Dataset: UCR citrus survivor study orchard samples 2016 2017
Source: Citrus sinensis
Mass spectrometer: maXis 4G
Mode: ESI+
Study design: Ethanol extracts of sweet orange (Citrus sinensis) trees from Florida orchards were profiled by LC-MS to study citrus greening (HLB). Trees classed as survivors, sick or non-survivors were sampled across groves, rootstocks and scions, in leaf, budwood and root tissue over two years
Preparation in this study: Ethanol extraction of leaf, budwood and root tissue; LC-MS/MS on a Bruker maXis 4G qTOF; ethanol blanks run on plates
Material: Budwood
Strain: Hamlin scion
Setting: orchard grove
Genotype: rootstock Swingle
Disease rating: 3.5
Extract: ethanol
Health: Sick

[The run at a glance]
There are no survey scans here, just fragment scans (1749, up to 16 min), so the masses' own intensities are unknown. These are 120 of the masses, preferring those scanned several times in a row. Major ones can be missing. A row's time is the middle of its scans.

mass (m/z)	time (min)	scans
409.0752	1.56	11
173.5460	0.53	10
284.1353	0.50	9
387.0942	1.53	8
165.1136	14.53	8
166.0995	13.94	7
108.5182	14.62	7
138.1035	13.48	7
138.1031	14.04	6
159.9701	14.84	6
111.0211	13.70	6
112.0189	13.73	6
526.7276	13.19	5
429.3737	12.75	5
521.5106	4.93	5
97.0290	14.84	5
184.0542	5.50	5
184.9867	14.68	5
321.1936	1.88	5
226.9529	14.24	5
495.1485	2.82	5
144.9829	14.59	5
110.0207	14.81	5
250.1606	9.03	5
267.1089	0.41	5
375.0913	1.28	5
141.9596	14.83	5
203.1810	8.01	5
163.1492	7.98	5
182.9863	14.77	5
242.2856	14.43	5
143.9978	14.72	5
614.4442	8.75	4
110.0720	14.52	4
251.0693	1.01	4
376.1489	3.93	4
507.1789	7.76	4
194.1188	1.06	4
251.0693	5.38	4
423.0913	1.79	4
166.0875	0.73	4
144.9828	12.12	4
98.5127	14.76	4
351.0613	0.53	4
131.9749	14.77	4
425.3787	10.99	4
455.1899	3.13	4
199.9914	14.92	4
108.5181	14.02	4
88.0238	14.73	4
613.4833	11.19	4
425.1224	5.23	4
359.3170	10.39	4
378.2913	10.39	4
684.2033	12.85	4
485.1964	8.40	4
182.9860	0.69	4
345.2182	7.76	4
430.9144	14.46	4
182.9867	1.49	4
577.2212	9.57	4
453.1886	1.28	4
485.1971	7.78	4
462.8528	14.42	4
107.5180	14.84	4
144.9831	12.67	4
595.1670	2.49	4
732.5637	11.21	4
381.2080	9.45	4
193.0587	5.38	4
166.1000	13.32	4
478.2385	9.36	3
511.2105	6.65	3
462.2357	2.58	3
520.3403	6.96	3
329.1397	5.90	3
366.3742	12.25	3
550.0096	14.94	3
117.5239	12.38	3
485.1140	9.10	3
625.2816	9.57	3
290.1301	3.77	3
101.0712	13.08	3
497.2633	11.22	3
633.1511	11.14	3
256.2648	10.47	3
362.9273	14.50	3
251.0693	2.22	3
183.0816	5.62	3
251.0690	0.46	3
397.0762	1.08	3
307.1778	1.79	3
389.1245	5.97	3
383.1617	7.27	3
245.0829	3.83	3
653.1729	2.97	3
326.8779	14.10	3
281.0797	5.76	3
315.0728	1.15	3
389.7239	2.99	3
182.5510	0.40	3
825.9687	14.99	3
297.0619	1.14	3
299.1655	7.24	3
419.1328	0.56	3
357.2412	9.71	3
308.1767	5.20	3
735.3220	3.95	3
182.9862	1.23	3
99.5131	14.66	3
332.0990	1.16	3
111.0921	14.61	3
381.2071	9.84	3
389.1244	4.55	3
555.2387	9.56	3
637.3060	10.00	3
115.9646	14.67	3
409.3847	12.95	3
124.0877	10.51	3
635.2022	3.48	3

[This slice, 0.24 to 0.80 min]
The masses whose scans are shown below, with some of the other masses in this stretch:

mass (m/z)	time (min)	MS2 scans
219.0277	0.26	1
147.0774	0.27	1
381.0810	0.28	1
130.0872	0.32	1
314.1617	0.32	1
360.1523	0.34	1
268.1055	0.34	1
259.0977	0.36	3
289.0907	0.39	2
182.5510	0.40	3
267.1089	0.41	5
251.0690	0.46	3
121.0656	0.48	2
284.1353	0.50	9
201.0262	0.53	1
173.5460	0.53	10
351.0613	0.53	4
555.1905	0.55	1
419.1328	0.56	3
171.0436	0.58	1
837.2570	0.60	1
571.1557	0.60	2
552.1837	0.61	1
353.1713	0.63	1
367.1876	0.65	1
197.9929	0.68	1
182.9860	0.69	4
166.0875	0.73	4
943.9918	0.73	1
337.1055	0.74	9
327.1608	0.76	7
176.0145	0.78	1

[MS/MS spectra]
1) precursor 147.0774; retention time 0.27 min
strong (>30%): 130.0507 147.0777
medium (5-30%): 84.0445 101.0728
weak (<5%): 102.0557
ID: Tentatively Glutamine, NC(=O)CCC(N)C(=O)O (C5H10N2O3, [M+H]+). (p = 0.66). Class: Carboxylic acids and derivatives.
Candidates for C5H10N2O3 [M+H]+, with the chance of each: 0.66 Glutamine, NC(=O)CCC(N)C(=O)O; 0.34 none of these
Peak assignments: 84.0445: C4H6NO+; 102.0557: C4H8NO2+; 130.0507: C5H8NO3+; 147.0777: precursor

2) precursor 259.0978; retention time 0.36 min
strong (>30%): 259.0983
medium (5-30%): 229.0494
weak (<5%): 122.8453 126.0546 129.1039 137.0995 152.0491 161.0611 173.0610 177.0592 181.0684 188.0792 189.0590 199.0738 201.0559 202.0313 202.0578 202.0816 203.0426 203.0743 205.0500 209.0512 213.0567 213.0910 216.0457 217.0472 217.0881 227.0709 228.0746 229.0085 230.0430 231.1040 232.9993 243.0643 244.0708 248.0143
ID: Ion formula C15H15O4+; adduct and structure open. A better scan would help confirm this. (p = 0.97).
Candidates for C15H14O4 [M+H]+, with the chance of each: 0.07 5-Methoxyseselin, COc1cc2c(c3oc(=O)ccc13)C=CC(C)(C)O2; 0.06 Alloxanthoxyletin, COc1cc2oc(=O)ccc2c2c1C=CC(C)(C)O2; 0.05 Xanthoxyletin, COc1c2c(cc3oc(=O)ccc13)OC(C)(C)C=C2; 0.82 none of these
Peak assignments: 199.0738: C13H11O2+; 201.0559: C12H9O3+; 205.0500: C11H9O4+; 213.0910: C14H13O2+; 227.0709: C14H11O3+; 229.0494: C13H9O4+; 243.0643: C14H11O4+; 259.0983: precursor

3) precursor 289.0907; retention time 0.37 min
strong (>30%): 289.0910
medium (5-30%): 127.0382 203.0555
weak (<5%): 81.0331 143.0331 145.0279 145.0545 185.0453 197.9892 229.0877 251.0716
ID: C10H18NaO8+; most likely C10H18O8 as [M+Na]+. No structure assigned. (p = 0.92).
Candidates for C10H18O8 [M+Na]+, with the chance of each: 0.50 CC(C)(OC1OC(CO)C(O)C(O)C1O)C(=O)O; 0.50 none of these
Peak assignments: 81.0331: C5H5O+; 127.0382: C6H7O3+; 143.0331: C6H7O4+; 145.0279: C9H5O2+; 185.0453: C8H9O5+; 203.0555: C8H11O6+; 251.0716: C7H16NaO8+; 289.0910: precursor

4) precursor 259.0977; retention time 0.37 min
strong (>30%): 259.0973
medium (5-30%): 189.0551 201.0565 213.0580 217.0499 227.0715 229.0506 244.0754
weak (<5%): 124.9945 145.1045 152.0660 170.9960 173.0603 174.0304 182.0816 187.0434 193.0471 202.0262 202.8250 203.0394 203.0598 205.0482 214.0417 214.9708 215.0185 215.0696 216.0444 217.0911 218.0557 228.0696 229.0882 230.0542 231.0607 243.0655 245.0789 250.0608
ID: Ion formula C15H15O4+; adduct and structure open. A better scan would help confirm this. (p = 0.96).
Candidates for C15H14O4 [M+H]+, with the chance of each: 0.07 5-Methoxyseselin, COc1cc2c(c3oc(=O)ccc13)C=CC(C)(C)O2; 0.05 Alloxanthoxyletin, COc1cc2oc(=O)ccc2c2c1C=CC(C)(C)O2; 0.88 none of these
Peak assignments: 173.0603: C11H9O2+; 189.0551: C11H9O3+; 205.0482: C11H9O4+; 215.0696: C13H11O3+; 217.0499: C12H9O4+; 227.0715: C14H11O3+; 229.0506: C13H9O4+; 243.0655: C14H11O4+; 259.0973: precursor

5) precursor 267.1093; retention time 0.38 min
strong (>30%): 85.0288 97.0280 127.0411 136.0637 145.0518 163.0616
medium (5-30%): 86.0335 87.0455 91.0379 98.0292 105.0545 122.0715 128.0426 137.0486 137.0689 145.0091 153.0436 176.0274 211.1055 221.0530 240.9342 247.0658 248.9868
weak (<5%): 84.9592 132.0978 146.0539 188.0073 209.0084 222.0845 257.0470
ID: Elutes with scan 3, and the two masses fit one molecule, C10H18O8, as [M+Na]+ there and [M+H]+ here. That would make the ion C10H19O8+.

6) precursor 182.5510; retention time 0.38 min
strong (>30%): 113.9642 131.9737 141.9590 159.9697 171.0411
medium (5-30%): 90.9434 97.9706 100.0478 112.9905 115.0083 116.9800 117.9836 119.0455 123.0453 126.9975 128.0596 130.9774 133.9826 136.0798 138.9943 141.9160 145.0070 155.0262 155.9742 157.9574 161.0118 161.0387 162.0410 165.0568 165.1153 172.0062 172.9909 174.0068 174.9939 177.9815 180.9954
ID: Reads as inorganic or metal-containing ion. A better scan would help confirm this. (p = 0.75)

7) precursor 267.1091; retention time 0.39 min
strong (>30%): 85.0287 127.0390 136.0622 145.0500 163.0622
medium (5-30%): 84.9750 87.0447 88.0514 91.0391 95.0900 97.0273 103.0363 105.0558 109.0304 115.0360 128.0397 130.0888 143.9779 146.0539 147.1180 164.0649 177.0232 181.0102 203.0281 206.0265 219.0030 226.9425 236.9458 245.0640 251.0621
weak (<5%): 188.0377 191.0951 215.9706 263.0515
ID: Comes out with scan 3, and the two masses fit one molecule, C10H18O8, as [M+Na]+ there and [M+H]+ here. That would make the ion C10H19O8+.
Peak assignments: 85.0287: C4H5O2+; 87.0447: C4H7O2+; 91.0391: C3H7O3+; 97.0273: C5H5O2+; 105.0558: C4H9O3+; 127.0390: C6H7O3+; 145.0500: C6H9O4+

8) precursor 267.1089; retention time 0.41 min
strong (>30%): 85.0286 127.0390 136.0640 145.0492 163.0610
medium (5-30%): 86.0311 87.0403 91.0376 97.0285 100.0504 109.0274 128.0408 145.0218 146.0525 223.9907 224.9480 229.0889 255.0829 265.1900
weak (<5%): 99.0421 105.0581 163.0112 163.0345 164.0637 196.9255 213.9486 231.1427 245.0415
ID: Elutes with scan 3, and the two masses fit one molecule, C10H18O8, as [M+Na]+ there and [M+H]+ here. The ion is then C10H19O8+.
Peak assignments: 85.0286: C4H5O2+; 91.0376: C3H7O3+; 97.0285: C5H5O2+; 109.0274: C6H5O2+; 127.0390: C6H7O3+; 145.0492: C6H9O4+; 163.0610: C6H11O5+

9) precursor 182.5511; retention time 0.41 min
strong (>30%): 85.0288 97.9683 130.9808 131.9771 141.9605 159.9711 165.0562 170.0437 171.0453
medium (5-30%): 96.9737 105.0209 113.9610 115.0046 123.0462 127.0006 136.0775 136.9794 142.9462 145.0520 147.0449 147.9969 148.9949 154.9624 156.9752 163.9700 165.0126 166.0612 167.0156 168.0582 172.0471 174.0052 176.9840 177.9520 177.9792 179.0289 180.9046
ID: Reads as inorganic or metal-containing ion. A better scan would help confirm this. (p = 0.78)

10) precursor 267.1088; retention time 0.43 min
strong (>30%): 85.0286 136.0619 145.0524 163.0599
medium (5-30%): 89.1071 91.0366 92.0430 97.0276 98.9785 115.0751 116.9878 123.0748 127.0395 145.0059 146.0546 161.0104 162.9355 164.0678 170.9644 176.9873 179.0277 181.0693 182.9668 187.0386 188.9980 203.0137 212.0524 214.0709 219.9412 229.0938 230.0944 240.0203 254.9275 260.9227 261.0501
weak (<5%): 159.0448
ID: Appears at about the same time as scan 3, and together they fit one molecule, C10H18O8, as [M+Na]+ there and [M+H]+ here. So this ion is probably C10H19O8+.

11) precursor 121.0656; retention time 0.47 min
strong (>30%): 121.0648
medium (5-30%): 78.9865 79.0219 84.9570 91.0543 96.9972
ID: Ion formula C8H9O+; adduct and structure open. A better scan would help confirm this.

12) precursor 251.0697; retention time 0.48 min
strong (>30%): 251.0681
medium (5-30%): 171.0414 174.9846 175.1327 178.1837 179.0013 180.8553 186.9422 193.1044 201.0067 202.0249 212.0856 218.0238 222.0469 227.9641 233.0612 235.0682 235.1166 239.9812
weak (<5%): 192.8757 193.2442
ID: Tentative composition C14H12NaO3+. This ion alone may not settle the call.

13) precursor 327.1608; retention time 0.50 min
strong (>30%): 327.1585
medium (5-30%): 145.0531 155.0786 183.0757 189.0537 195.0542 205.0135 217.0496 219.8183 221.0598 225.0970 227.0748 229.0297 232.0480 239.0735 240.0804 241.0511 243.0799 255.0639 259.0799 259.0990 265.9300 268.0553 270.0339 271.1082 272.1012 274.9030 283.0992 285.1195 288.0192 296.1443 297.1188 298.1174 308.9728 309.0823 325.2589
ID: Ion formula C20H23O4+; adduct and structure open. A better scan would help confirm this.

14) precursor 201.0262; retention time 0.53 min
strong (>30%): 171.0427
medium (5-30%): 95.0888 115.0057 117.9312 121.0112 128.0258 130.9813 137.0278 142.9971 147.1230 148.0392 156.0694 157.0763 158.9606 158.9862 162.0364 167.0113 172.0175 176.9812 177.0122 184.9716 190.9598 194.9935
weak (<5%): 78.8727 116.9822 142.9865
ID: By mass alone: 142.9971 C5H3O5+.

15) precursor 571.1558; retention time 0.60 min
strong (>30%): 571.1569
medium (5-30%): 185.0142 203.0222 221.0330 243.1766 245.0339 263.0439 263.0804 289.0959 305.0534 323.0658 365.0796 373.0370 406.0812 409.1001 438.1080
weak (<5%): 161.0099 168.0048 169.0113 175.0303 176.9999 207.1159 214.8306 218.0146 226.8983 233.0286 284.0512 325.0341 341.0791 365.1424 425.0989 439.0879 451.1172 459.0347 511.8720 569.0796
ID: Losses from the precursor: C6H10O4 to 425.0989, C6H10O5 to 409.1001.

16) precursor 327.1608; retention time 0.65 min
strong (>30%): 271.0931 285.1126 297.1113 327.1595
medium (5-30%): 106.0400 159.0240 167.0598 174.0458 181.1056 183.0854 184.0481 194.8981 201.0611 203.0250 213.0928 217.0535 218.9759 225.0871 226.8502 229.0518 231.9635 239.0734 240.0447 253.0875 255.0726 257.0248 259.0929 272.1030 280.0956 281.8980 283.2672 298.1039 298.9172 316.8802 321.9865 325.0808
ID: Tentative composition C20H23O4+. A better scan would help confirm this.

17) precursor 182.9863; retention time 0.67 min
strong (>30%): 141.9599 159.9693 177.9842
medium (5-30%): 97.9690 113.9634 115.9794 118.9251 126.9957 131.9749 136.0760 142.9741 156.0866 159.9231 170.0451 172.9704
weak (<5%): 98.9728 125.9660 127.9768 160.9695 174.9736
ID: Reads as inorganic or metal-containing ion. (p = 0.80)

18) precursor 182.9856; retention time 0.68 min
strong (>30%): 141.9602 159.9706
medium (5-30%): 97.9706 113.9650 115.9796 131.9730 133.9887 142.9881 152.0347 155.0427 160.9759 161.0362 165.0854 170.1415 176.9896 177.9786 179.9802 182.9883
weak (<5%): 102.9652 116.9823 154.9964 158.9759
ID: Reads as inorganic or metal-containing ion. (p = 0.80)

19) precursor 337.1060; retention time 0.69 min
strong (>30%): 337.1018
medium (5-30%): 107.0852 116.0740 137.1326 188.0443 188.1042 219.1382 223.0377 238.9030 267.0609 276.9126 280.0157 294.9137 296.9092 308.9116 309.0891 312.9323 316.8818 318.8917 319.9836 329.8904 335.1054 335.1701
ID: Tentative composition C18H18NaO5+. This ion alone may not settle the call.

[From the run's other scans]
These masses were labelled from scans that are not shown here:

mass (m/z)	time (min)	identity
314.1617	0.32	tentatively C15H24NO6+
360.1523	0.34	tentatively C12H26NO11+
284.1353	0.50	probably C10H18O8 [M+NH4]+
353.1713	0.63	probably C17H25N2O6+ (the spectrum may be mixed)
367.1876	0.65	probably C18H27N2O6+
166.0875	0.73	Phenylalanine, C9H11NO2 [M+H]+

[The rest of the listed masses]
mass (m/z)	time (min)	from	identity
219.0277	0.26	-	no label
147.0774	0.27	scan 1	tentatively Glutamine, C5H10N2O3 [M+H]+
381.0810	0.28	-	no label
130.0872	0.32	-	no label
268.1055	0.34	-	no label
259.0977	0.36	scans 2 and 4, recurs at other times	probably C15H15O4+ (perhaps background, or a peak's tail)
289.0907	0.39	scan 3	probably C10H18O8 [M+Na]+
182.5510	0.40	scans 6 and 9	probably an inorganic or metal-containing ion
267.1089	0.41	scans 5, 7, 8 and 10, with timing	probably [M+H]+ of the molecule that gives 289.0907 (C10H18O8)
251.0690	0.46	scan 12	tentatively C14H12NaO3+
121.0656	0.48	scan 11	probably C8H9O+
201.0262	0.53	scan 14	no label
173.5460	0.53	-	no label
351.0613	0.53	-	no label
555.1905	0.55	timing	probably [2M+Na]+ of the molecule that gives 284.1353 (C10H18O8)
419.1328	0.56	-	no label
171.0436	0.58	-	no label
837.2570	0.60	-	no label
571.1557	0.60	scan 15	no label
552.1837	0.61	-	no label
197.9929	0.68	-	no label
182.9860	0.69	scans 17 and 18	probably an inorganic or metal-containing ion
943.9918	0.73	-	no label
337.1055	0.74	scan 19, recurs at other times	tentatively C18H18NaO5+ (perhaps background, or a peak's tail)
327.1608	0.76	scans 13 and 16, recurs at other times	probably C20H23O4+ (perhaps background, or a peak's tail)
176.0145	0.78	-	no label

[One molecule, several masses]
- At 0.39 min, 2 masses probably come from one molecule, C10H18O8: 289.0907 [M+Na]+ and 267.1089 [M+H]+.
- At 0.50 min, 2 masses probably come from one molecule, C10H18O8: 284.1353 [M+NH4]+ and 555.1905 [2M+Na]+.